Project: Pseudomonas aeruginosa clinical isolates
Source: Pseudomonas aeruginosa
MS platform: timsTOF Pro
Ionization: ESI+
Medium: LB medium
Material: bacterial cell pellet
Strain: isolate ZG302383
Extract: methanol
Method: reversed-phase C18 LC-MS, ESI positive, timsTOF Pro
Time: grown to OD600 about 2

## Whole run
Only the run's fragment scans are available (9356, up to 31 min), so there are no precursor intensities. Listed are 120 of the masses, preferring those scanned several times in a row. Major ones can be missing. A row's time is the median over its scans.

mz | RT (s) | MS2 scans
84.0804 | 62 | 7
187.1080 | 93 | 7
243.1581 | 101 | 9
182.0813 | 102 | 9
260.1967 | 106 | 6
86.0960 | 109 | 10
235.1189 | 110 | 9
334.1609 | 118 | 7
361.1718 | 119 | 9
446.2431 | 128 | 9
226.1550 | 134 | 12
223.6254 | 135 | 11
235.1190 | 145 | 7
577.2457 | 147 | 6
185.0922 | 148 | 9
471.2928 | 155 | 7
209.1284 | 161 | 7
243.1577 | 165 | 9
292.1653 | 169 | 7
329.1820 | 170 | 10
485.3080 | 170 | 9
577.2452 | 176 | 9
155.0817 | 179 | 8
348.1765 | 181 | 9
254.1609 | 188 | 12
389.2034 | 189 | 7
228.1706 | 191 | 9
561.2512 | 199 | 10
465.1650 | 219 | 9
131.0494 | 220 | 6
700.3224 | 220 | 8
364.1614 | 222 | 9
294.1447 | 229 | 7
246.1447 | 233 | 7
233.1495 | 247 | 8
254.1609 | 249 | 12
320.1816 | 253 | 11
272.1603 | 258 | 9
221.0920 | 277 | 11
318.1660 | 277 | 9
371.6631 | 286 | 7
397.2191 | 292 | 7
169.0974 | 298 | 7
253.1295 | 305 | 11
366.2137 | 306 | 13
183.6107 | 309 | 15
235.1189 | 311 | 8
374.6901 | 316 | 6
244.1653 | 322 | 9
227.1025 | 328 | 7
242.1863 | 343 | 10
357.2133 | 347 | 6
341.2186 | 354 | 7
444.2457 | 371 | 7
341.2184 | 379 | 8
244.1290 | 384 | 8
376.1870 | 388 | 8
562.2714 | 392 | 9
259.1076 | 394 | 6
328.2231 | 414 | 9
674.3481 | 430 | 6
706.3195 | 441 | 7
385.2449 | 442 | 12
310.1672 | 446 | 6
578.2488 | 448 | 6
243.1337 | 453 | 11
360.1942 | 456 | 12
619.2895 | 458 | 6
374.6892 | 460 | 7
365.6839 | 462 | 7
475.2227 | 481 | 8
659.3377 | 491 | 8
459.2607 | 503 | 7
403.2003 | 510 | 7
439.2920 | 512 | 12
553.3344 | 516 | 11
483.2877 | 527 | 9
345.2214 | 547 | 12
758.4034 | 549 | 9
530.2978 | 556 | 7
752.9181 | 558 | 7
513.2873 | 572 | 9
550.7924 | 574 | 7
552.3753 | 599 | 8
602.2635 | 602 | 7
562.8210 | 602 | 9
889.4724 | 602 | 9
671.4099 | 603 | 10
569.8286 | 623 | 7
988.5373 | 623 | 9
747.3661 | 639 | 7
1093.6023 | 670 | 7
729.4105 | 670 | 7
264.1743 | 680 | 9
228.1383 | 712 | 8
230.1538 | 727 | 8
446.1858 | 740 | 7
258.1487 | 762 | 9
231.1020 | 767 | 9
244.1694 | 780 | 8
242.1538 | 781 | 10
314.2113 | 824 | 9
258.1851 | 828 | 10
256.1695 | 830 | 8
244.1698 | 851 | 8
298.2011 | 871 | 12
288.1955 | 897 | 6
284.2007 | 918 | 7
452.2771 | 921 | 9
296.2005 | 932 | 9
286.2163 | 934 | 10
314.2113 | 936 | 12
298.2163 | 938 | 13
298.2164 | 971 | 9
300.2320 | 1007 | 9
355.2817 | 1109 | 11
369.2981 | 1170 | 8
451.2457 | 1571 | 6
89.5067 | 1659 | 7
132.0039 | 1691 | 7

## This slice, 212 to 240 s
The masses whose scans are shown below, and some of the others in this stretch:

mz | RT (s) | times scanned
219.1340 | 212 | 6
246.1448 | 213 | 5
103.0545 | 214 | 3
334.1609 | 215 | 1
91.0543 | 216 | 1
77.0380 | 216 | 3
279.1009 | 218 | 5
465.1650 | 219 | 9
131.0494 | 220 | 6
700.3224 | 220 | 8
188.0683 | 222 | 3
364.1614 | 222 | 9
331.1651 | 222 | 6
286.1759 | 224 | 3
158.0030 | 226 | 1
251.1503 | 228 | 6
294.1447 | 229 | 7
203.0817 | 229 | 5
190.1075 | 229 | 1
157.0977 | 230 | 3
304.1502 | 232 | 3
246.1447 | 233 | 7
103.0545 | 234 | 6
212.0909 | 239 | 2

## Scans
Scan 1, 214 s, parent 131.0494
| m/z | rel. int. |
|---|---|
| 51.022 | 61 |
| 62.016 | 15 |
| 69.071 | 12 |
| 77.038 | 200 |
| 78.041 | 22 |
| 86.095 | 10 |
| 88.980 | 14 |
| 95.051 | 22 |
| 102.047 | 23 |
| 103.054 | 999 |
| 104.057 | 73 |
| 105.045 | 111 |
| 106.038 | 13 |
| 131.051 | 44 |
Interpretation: The ion is C9H7O+. (p = 1.00).
Peak formulas, by exact mass: 131.051 C9H7O+ (precursor) | 103.054 C8H7+ (CO lost) | 77.038 C6H5+ (C3H2O lost) | 51.022 C4H3+ (C5H4O lost)

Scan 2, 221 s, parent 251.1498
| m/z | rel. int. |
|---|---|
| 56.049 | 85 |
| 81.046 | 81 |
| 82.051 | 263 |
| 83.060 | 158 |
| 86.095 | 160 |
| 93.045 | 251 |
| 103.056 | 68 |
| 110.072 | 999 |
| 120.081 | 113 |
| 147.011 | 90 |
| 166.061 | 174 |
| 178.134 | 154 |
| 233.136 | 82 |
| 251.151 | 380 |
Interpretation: Likely formula C12H18N4O2 ([M+H]+, ion C12H19N4O2+). (p = 0.94). Likely class: Carboxylic acids and derivatives.
Ranked candidates for C12H18N4O2 [M+H]+: Cyclo(histidyl-leucyl), CC(C)CC1NC(=O)C(Cc2cnc[nH]2)NC1=O 0.38 | CCC(C)C1NC(=O)C(Cc2cnc[nH]2)NC1=O (in silico) 0.03 | not listed 0.59
Peak formulas, by exact mass: 251.151 C12H19N4O2+ (precursor) | 178.134 C10H16N3+ (C2H3NO2 lost) | 166.061 C7H8N3O2+ (C5H11N lost) | 120.081 C8H10N+ | 110.072 C5H8N3+ | 93.045 C5H5N2+ | 83.060 C4H7N2+

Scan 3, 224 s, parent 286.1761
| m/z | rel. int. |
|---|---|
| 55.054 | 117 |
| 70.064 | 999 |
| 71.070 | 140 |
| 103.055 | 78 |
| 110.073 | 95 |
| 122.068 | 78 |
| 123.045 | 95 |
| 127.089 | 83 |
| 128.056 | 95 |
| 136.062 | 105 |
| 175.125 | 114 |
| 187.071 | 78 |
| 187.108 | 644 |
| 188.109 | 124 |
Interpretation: Likely formula C13H23N3O4 ([M+H]+, ion C13H24N3O4+). (p = 0.84).
Peak formulas, by exact mass: 187.108 C8H15N2O3+ (C5H9NO lost) | 187.071 C7H11N2O4+ (C6H13N lost) | 123.045 C7H7O2+ | 103.055 C8H7+ | 70.064 C4H8N+ | 55.054 C4H7+

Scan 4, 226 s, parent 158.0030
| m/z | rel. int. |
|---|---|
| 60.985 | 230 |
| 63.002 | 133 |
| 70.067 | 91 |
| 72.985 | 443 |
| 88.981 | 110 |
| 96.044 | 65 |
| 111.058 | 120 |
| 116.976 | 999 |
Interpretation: Likely inorganic or metal-containing ion. (p = 0.80)

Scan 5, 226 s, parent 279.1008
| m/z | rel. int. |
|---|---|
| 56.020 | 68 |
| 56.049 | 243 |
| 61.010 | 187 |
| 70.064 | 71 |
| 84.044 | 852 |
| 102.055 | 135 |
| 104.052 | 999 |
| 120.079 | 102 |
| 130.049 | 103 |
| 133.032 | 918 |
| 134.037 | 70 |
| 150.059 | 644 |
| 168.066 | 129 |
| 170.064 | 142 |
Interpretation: [M+H]+ of C10H18N2O5S, probably gamma-Glutamylmethionine, CSCCC(NC(=O)CCC(N)C(=O)O)C(=O)O. (p = 0.78). Likely class: Carboxylic acids and derivatives.
Ranked candidates for C10H18N2O5S [M+H]+: gamma-Glutamylmethionine, CSCCC(NC(=O)CCC(N)C(=O)O)C(=O)O 0.78 | not listed 0.22
Peak formulas, by exact mass: 170.064 C8H12NOS+ | 168.066 C8H10NO3+ | 150.059 C5H12NO2S+ (*NC(CCSC)C(=O)O) | 133.032 C5H9O2S+ (*C(CCSC)C(=O)O) | 104.052 C4H10NS+ | 102.055 C4H8NO2+ (*CCC(N)C(=O)O) | 84.044 C4H6NO+ | 70.064 C4H8N+ | 56.049 C3H6N+

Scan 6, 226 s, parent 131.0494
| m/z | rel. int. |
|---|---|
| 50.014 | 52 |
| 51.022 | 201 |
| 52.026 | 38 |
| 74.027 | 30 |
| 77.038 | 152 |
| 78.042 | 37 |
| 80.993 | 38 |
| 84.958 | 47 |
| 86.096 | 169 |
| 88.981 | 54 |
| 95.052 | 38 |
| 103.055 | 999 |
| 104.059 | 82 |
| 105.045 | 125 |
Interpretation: Precursor loses CO to 103.055. By mass alone: 103.055 C8H7+, 77.038 C6H5+. No confident formula. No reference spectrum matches.

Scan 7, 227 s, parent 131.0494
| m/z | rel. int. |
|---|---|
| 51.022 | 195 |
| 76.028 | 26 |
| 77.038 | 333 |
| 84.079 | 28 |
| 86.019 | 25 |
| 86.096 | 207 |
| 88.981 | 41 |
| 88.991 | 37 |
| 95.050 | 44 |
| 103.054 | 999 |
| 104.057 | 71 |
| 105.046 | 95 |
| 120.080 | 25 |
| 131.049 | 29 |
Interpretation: Precursor loses CO to 103.054. By mass alone: 103.054 C8H7+, 77.038 C6H5+, 51.022 C4H3+. No confident formula. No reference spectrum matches.

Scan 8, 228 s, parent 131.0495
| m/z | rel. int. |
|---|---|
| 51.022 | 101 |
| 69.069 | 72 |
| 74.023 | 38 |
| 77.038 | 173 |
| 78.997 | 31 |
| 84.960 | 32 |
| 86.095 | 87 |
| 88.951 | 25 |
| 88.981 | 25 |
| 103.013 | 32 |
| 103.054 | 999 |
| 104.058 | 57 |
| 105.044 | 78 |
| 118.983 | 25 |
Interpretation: The ion is C9H7O+. This scan alone may not settle the call. (p = 0.98).
Peak formulas, by exact mass: 103.054 C8H7+ (CO lost) | 77.038 C6H5+ (C3H2O lost) | 51.022 C4H3+ (C5H4O lost)

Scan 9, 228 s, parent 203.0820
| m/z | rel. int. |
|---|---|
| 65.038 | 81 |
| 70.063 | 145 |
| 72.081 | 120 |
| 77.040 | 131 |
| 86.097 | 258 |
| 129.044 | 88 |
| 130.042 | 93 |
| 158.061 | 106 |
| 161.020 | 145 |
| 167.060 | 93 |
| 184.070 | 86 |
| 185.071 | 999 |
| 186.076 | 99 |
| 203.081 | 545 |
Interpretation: [M+H]+ of C11H10N2O2; best candidate, uncertain: Vasicinone, O=c1c2ccccc2nc2n1CCC2O. (p = 0.58).
Ranked candidates for C11H10N2O2 [M+H]+: Vasicinone, O=c1c2ccccc2nc2n1CCC2O 0.58 | not listed 0.42
Peak formulas, by exact mass: 203.081 C11H11N2O2+ (precursor) | 185.071 C11H9N2O+ (H2O lost) | 167.060 C11H7N2+ (2 H2O lost) | 158.061 C10H8NO+ (CH3NO lost) | 129.044 C8H5N2+ (C3H6O2 lost) | 65.038 C5H5+

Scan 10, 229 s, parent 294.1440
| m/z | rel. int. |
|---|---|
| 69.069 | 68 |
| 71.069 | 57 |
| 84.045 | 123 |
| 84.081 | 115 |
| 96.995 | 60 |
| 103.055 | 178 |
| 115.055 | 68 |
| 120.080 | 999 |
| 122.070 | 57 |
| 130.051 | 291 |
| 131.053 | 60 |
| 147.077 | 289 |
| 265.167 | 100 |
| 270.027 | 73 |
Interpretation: Likely formula C14H19N3O4 ([M+H]+, ion C14H20N3O4+). (p = 0.89). Likely class: Carboxylic acids and derivatives.
Ranked candidates for C14H19N3O4 [M+H]+: Phe-Gln, NC(=O)CCC(NC(=O)C(N)Cc1ccccc1)C(=O)O 0.18 | Phenylalanyl-Gamma-glutamate, NC(CCC(=O)NC(=O)C(N)Cc1ccccc1)C(=O)O 0.04 | not listed 0.78
Peak formulas, by exact mass: 147.077 C5H11N2O3+ | 130.051 C5H8NO3+ | 120.080 C8H10N+ | 115.055 C9H7+ | 84.081 C5H10N+ | 84.045 C4H6NO+

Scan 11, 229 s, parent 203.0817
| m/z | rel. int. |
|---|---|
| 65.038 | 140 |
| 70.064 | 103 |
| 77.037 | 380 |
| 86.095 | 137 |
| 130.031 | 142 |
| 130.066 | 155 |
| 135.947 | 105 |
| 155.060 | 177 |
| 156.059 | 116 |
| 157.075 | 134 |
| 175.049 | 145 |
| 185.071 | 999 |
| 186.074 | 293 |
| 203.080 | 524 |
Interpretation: [M+H]+ of C11H10N2O2; best candidate, uncertain: Vasicinone, O=c1c2ccccc2nc2n1CCC2O. (p = 0.58).
Ranked candidates for C11H10N2O2 [M+H]+: Vasicinone, O=c1c2ccccc2nc2n1CCC2O 0.58 | not listed 0.42
Peak formulas, by exact mass: 203.080 C11H11N2O2+ (precursor) | 185.071 C11H9N2O+ (H2O lost) | 155.060 C10H7N2+ (CH4O2 lost) | 130.066 C9H8N+ (C2H3NO2 lost) | 65.038 C5H5+

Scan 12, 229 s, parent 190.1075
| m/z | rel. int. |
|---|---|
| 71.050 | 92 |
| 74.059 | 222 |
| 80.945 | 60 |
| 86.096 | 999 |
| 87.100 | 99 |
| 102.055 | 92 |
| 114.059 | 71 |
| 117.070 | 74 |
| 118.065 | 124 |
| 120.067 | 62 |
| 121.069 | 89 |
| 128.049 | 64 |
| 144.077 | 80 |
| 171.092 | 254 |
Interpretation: The ion is C8H16NO4+. (p = 0.99). Likely class: Carboxylic acids and derivatives.
Peak formulas, by exact mass: 118.065 C8H8N+ | 102.055 C4H8NO2+ (C4H8O2 lost) | 86.096 C5H12N+ | 71.050 C4H7O+

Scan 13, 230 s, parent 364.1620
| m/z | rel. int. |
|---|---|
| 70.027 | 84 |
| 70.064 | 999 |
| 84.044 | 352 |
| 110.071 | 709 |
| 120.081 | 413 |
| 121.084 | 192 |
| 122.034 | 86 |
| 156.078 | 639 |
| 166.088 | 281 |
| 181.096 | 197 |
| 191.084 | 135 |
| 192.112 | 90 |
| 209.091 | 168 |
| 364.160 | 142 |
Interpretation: Likely formula C16H21N5O5 ([M+H]+, ion C16H22N5O5+). (p = 0.75).
Ranked candidates for C16H21N5O5 [M+H]+: O=C1CCC(C(=O)N2CCCC2C(=O)NC(Cc2cnc[nH]2)C(=O)O)N1 (in silico) 0.11 | C=C(NC(C)=O)C(=O)N1CCCC1C(=O)NC(Cc1cnc[nH]1)C(=O)O (in silico) 0.03 | not listed 0.86
Peak formulas, by exact mass: 364.160 C16H22N5O5+ (precursor) | 209.091 C8H11N5O2+• | 181.096 C7H11N5O+• | 156.078 C6H10N3O2+ | 120.081 C8H10N+ | 110.071 C5H8N3+ | 70.064 C4H8N+

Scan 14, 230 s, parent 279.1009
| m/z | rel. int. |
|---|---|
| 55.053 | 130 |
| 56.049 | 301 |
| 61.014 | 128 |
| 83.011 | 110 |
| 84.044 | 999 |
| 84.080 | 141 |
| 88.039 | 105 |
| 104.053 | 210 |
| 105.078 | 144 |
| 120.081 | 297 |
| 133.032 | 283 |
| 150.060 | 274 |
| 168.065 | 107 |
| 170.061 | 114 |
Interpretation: [M+H]+ of C10H18N2O5S; best candidate, uncertain: gamma-Glutamylmethionine, CSCCC(NC(=O)CCC(N)C(=O)O)C(=O)O. (p = 0.52). Likely class: Carboxylic acids and derivatives.
Ranked candidates for C10H18N2O5S [M+H]+: gamma-Glutamylmethionine, CSCCC(NC(=O)CCC(N)C(=O)O)C(=O)O 0.52 | not listed 0.48
Peak formulas, by exact mass: 168.065 C8H10NO3+ | 133.032 C5H9O2S+ | 120.081 C8H10N+ | 104.053 C4H10NS+ | 88.039 C3H6NO2+ | 84.080 C5H10N+ | 84.044 C4H6NO+ | 56.049 C3H6N+ | 55.053 C4H7+

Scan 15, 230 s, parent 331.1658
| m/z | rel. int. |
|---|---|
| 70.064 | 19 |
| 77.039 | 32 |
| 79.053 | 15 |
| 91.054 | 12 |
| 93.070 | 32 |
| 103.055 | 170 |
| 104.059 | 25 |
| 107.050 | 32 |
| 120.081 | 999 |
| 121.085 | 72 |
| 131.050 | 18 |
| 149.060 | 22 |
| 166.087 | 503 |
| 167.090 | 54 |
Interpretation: The ion is C18H23N2O4+. (p = 1.00). Likely class: Carboxylic acids and derivatives.
Peak formulas, by exact mass: 166.087 C9H12NO2+ | 120.081 C8H10N+ | 103.055 C8H7+

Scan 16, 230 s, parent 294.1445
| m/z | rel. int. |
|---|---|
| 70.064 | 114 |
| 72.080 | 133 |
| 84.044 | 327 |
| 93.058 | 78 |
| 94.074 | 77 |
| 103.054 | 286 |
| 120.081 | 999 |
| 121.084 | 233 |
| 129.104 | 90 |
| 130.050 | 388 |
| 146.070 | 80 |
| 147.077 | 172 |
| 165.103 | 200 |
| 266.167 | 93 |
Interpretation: Tentatively Phe-Gln, NC(=O)CCC(NC(=O)C(N)Cc1ccccc1)C(=O)O or a related isomer (C14H19N3O4, [M+H]+). (p = 0.52). Likely class: Carboxylic acids and derivatives.
Peak formulas, by exact mass: 165.103 C9H13N2O+ | 147.077 C5H11N2O3+ | 130.050 C5H8NO3+ | 120.081 C8H10N+ | 103.054 C8H7+ | 84.044 C4H6NO+ | 72.080 C4H10N+

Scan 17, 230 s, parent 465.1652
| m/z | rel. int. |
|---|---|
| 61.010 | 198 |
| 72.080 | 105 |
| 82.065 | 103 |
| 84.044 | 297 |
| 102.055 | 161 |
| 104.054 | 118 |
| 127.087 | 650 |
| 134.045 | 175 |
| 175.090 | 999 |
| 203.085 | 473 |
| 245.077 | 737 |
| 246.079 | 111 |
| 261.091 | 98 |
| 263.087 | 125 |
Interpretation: Likely formula C17H28N4O9S ([M+H]+, ion C17H29N4O9S+). (p = 0.94). Likely class: Polypeptides.
Ranked candidates for C17H28N4O9S [M+H]+: CSCCC(NC(=O)C(C)N)C(=O)NC(CCC(=O)O)C(=O)NC(CC(=O)O)C(=O)O (in silico) 0.18 | not listed 0.82
Peak formulas, by exact mass: 263.087 C9H15N2O7+ | 261.091 C10H17N2O4S+ | 245.077 C9H13N2O6+ | 203.085 C8H15N2O2S+ | 175.090 C7H15N2OS+ | 134.045 C4H8NO4+ | 127.087 C6H11N2O+ | 104.054 C4H10NS+ | 102.055 C4H8NO2+ | 84.044 C4H6NO+ | 82.065 C5H8N+ | 72.080 C4H10N+ | 61.010 C2H5S+

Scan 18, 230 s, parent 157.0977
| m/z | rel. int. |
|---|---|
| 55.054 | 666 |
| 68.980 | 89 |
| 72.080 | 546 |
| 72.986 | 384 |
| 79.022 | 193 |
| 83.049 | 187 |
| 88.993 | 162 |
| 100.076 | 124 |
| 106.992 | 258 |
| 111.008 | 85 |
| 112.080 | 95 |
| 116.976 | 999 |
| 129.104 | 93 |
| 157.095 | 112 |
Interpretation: Tentative composition C7H13N2O2+. This scan alone may not settle the call. Much of the strong signal is not assigned to this ion.

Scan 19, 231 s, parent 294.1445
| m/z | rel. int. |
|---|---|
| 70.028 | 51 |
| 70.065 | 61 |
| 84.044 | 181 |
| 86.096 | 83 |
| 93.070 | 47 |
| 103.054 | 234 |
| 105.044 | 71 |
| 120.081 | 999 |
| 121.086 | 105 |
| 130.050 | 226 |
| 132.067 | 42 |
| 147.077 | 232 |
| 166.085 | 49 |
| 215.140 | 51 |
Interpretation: Tentatively Phe-Gln, NC(=O)CCC(NC(=O)C(N)Cc1ccccc1)C(=O)O or a related isomer (C14H19N3O4, [M+H]+). (p = 0.69). Likely class: Carboxylic acids and derivatives.
Peak formulas, by exact mass: 147.077 C5H11N2O3+ | 130.050 C5H8NO3+ | 120.081 C8H10N+ | 105.044 C6H5N2+ | 103.054 C8H7+ | 93.070 C7H9+ | 86.096 C5H12N+ | 84.044 C4H6NO+ | 70.065 C4H8N+

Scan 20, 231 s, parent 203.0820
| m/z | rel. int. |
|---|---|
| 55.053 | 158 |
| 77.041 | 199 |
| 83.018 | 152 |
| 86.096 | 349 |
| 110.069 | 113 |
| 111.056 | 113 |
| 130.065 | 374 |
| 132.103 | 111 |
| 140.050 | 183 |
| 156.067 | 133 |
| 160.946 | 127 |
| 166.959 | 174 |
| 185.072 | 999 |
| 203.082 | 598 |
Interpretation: [M+H]+ of C11H10N2O2; best candidate, uncertain: Vasicinone, O=c1c2ccccc2nc2n1CCC2O. (p = 0.58).
Ranked candidates for C11H10N2O2 [M+H]+: Vasicinone, O=c1c2ccccc2nc2n1CCC2O 0.58 | not listed 0.42
Peak formulas, by exact mass: 203.082 C11H11N2O2+ (precursor) | 185.072 C11H9N2O+ (H2O lost) | 140.050 C10H6N+ (CH5NO2 lost) | 130.065 C9H8N+ (C2H3NO2 lost) | 111.056 C5H7N2O+ (C6H4O lost)

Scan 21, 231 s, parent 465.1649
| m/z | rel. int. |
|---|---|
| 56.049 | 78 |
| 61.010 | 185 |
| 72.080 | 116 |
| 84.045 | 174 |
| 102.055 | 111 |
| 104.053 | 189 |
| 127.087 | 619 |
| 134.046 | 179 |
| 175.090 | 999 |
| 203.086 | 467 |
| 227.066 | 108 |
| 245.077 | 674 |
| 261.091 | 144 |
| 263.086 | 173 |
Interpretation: Likely formula C17H28N4O9S ([M+H]+, ion C17H29N4O9S+). (p = 0.99). Likely class: Polypeptides.
Ranked candidates for C17H28N4O9S [M+H]+: CSCCC(NC(=O)C(C)N)C(=O)NC(CCC(=O)O)C(=O)NC(CC(=O)O)C(=O)O (in silico) 0.17 | not listed 0.83
Peak formulas, by exact mass: 261.091 C10H17N2O4S+ | 245.077 C9H13N2O6+ | 227.066 C9H11N2O5+ | 175.090 C7H15N2OS+ | 134.046 C4H8NO4+ | 127.087 C6H11N2O+ | 104.053 C4H10NS+ | 102.055 C4H8NO2+ | 84.045 C4H6NO+ | 61.010 C2H5S+ | 56.049 C3H6N+

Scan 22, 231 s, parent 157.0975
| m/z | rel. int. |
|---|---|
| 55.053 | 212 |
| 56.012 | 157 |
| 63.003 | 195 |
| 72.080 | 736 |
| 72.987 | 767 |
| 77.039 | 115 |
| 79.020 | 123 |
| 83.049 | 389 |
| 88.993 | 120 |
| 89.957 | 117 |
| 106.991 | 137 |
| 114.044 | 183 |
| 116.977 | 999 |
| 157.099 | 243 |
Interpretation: Tentative composition C7H13N2O2+. This scan alone may not settle the call. Much of the strong signal is not assigned to this ion.

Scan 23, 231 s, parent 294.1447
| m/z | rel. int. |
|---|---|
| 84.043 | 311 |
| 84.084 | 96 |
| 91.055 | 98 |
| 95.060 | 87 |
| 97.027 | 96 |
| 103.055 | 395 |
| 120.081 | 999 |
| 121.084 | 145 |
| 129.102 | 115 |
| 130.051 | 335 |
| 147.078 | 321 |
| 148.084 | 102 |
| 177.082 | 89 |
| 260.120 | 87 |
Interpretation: Likely formula C14H19N3O4 ([M+H]+, ion C14H20N3O4+). (p = 0.91). Likely class: Carboxylic acids and derivatives.
Ranked candidates for C14H19N3O4 [M+H]+: Phe-Gln, NC(=O)CCC(NC(=O)C(N)Cc1ccccc1)C(=O)O 0.22 | not listed 0.78
Peak formulas, by exact mass: 147.078 C5H11N2O3+ | 129.102 C6H13N2O+ | 120.081 C8H10N+ | 103.055 C8H7+ | 95.060 C5H7N2+ | 91.055 C7H7+

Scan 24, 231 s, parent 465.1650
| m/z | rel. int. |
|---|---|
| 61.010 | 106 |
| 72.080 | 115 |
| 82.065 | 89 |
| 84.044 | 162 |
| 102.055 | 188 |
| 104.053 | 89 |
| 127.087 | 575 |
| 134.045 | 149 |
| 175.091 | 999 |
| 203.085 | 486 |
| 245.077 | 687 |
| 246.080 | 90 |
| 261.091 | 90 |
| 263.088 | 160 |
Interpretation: Likely formula C17H28N4O9S ([M+H]+, ion C17H29N4O9S+). (p = 0.94). Likely class: Polypeptides.
Ranked candidates for C17H28N4O9S [M+H]+: CSCCC(NC(=O)C(C)N)C(=O)NC(CCC(=O)O)C(=O)NC(CC(=O)O)C(=O)O (in silico) 0.18 | not listed 0.82
Peak formulas, by exact mass: 263.088 C9H15N2O7+ | 261.091 C10H17N2O4S+ | 245.077 C9H13N2O6+ | 175.091 C7H15N2OS+ | 134.045 C4H8NO4+ | 127.087 C6H11N2O+ | 104.053 C4H10NS+ | 102.055 C4H8NO2+ | 84.044 C4H6NO+ | 82.065 C5H8N+ | 61.010 C2H5S+

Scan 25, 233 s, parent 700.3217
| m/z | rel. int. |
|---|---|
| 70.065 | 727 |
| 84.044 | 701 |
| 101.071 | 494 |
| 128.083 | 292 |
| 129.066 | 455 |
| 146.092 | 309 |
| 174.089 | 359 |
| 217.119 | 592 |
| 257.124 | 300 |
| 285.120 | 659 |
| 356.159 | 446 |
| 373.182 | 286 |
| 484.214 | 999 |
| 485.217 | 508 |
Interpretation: By mass alone: 146.092 C5H12N3O2+, 129.066 C5H9N2O2+, 101.071 C4H9N2O+, 70.065 C4H8N+. Candidate ion formulas, none certain: C38H41F3N7O3+ 0.43. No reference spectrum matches.

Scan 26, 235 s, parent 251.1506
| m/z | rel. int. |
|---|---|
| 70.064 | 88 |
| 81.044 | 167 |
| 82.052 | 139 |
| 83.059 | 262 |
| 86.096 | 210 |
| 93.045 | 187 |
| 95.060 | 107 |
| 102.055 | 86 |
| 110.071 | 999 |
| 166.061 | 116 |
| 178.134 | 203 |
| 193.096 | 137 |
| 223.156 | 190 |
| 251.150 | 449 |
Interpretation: Likely formula C12H18N4O2 ([M+H]+, ion C12H19N4O2+). (p = 0.83). Likely class: Carboxylic acids and derivatives.
Ranked candidates for C12H18N4O2 [M+H]+: Cyclo(histidyl-leucyl), CC(C)CC1NC(=O)C(Cc2cnc[nH]2)NC1=O 0.38 | CCC(C)C1NC(=O)C(Cc2cnc[nH]2)NC1=O (in silico) 0.03 | not listed 0.59
Peak formulas, by exact mass: 251.150 C12H19N4O2+ (precursor) | 223.156 C11H19N4O+ (CO lost) | 178.134 C10H16N3+ (C2H3NO2 lost) | 166.061 C7H8N3O2+ (C5H11N lost) | 110.071 C5H8N3+ | 102.055 C4H8NO2+ | 95.060 C5H7N2+ | 93.045 C5H5N2+ | 86.096 C5H12N+ | 81.044 C4H5N2+ | 70.064 C4H8N+

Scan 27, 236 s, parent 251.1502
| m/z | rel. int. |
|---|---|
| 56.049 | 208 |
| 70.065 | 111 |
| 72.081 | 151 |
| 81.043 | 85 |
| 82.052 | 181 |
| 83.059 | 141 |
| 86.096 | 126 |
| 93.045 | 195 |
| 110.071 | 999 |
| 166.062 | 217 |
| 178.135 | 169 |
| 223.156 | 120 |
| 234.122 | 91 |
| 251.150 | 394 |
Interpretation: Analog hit: Cyclo(his-pro) | O=C1NC(Cc2cnc[nH]2)C(=O)N2CCCC12 | [M+H]+ | delta +16.0313 | +CH4. Ion C12H19N4O2+, neutral C12H18N4O2. The link is tentative.
Peak formulas, by exact mass: 251.150 C12H19N4O2+ (precursor) | 223.156 C11H19N4O+ (CO lost) | 166.062 C7H8N3O2+ (C5H11N lost) | 110.071 C5H8N3+ | 93.045 C5H5N2+ | 86.096 C5H12N+ | 72.081 C4H10N+ | 70.065 C4H8N+ | 56.049 C3H6N+

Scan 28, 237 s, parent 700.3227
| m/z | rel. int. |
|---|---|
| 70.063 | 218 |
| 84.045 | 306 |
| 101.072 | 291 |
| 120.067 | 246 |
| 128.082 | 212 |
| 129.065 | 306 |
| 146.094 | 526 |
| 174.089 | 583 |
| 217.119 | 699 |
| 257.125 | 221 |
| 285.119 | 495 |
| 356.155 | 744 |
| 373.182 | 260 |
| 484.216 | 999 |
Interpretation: By mass alone: 101.072 C4H9N2O+, 84.045 C4H6NO+. No confident formula. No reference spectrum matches.

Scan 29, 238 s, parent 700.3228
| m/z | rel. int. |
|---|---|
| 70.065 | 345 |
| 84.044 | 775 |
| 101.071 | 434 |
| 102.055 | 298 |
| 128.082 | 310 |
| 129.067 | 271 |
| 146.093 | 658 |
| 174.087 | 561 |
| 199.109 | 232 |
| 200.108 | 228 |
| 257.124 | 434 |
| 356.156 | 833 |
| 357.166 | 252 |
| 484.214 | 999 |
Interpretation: By mass alone: 174.087 C6H12N3O3+, 146.093 C5H12N3O2+, 128.082 C5H10N3O+, 102.055 C4H8NO2+, 101.071 C4H9N2O+, 84.044 C4H6NO+, 70.065 C4H8N+. No confident formula. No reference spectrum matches.

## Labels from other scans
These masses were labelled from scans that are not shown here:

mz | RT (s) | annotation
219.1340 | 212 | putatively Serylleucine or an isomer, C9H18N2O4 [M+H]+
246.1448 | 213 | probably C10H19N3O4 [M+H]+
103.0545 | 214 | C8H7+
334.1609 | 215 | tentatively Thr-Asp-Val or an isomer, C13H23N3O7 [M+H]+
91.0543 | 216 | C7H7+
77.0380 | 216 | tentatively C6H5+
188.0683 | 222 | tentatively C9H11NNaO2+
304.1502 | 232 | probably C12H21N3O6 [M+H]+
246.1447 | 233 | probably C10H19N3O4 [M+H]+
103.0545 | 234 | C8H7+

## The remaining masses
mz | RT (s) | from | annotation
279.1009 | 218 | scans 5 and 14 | likely gamma-Glutamylmethionine, C10H18N2O5S [M+H]+
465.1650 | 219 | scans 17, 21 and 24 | probably C17H28N4O9S [M+H]+
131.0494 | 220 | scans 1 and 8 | C9H7O+
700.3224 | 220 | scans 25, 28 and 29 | not assigned
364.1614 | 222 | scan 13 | probably C16H21N5O5 [M+H]+
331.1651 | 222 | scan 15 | C18H23N2O4+
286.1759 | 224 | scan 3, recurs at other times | probably C13H23N3O4 [M+H]+ (perhaps background, or a peak's tail)
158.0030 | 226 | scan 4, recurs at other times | probably an inorganic or metal-containing ion (perhaps background, or a peak's tail)
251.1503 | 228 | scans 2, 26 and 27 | probably C12H18N4O2 [M+H]+
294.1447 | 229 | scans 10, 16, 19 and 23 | tentatively Phe-Gln or an isomer, C14H19N3O4 [M+H]+
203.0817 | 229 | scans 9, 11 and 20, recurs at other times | tentatively Vasicinone, C11H10N2O2 [M+H]+ (perhaps background, or a peak's tail)
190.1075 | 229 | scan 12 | C8H16NO4+
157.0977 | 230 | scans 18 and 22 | tentatively C7H13N2O2+ (the spectrum may be mixed)
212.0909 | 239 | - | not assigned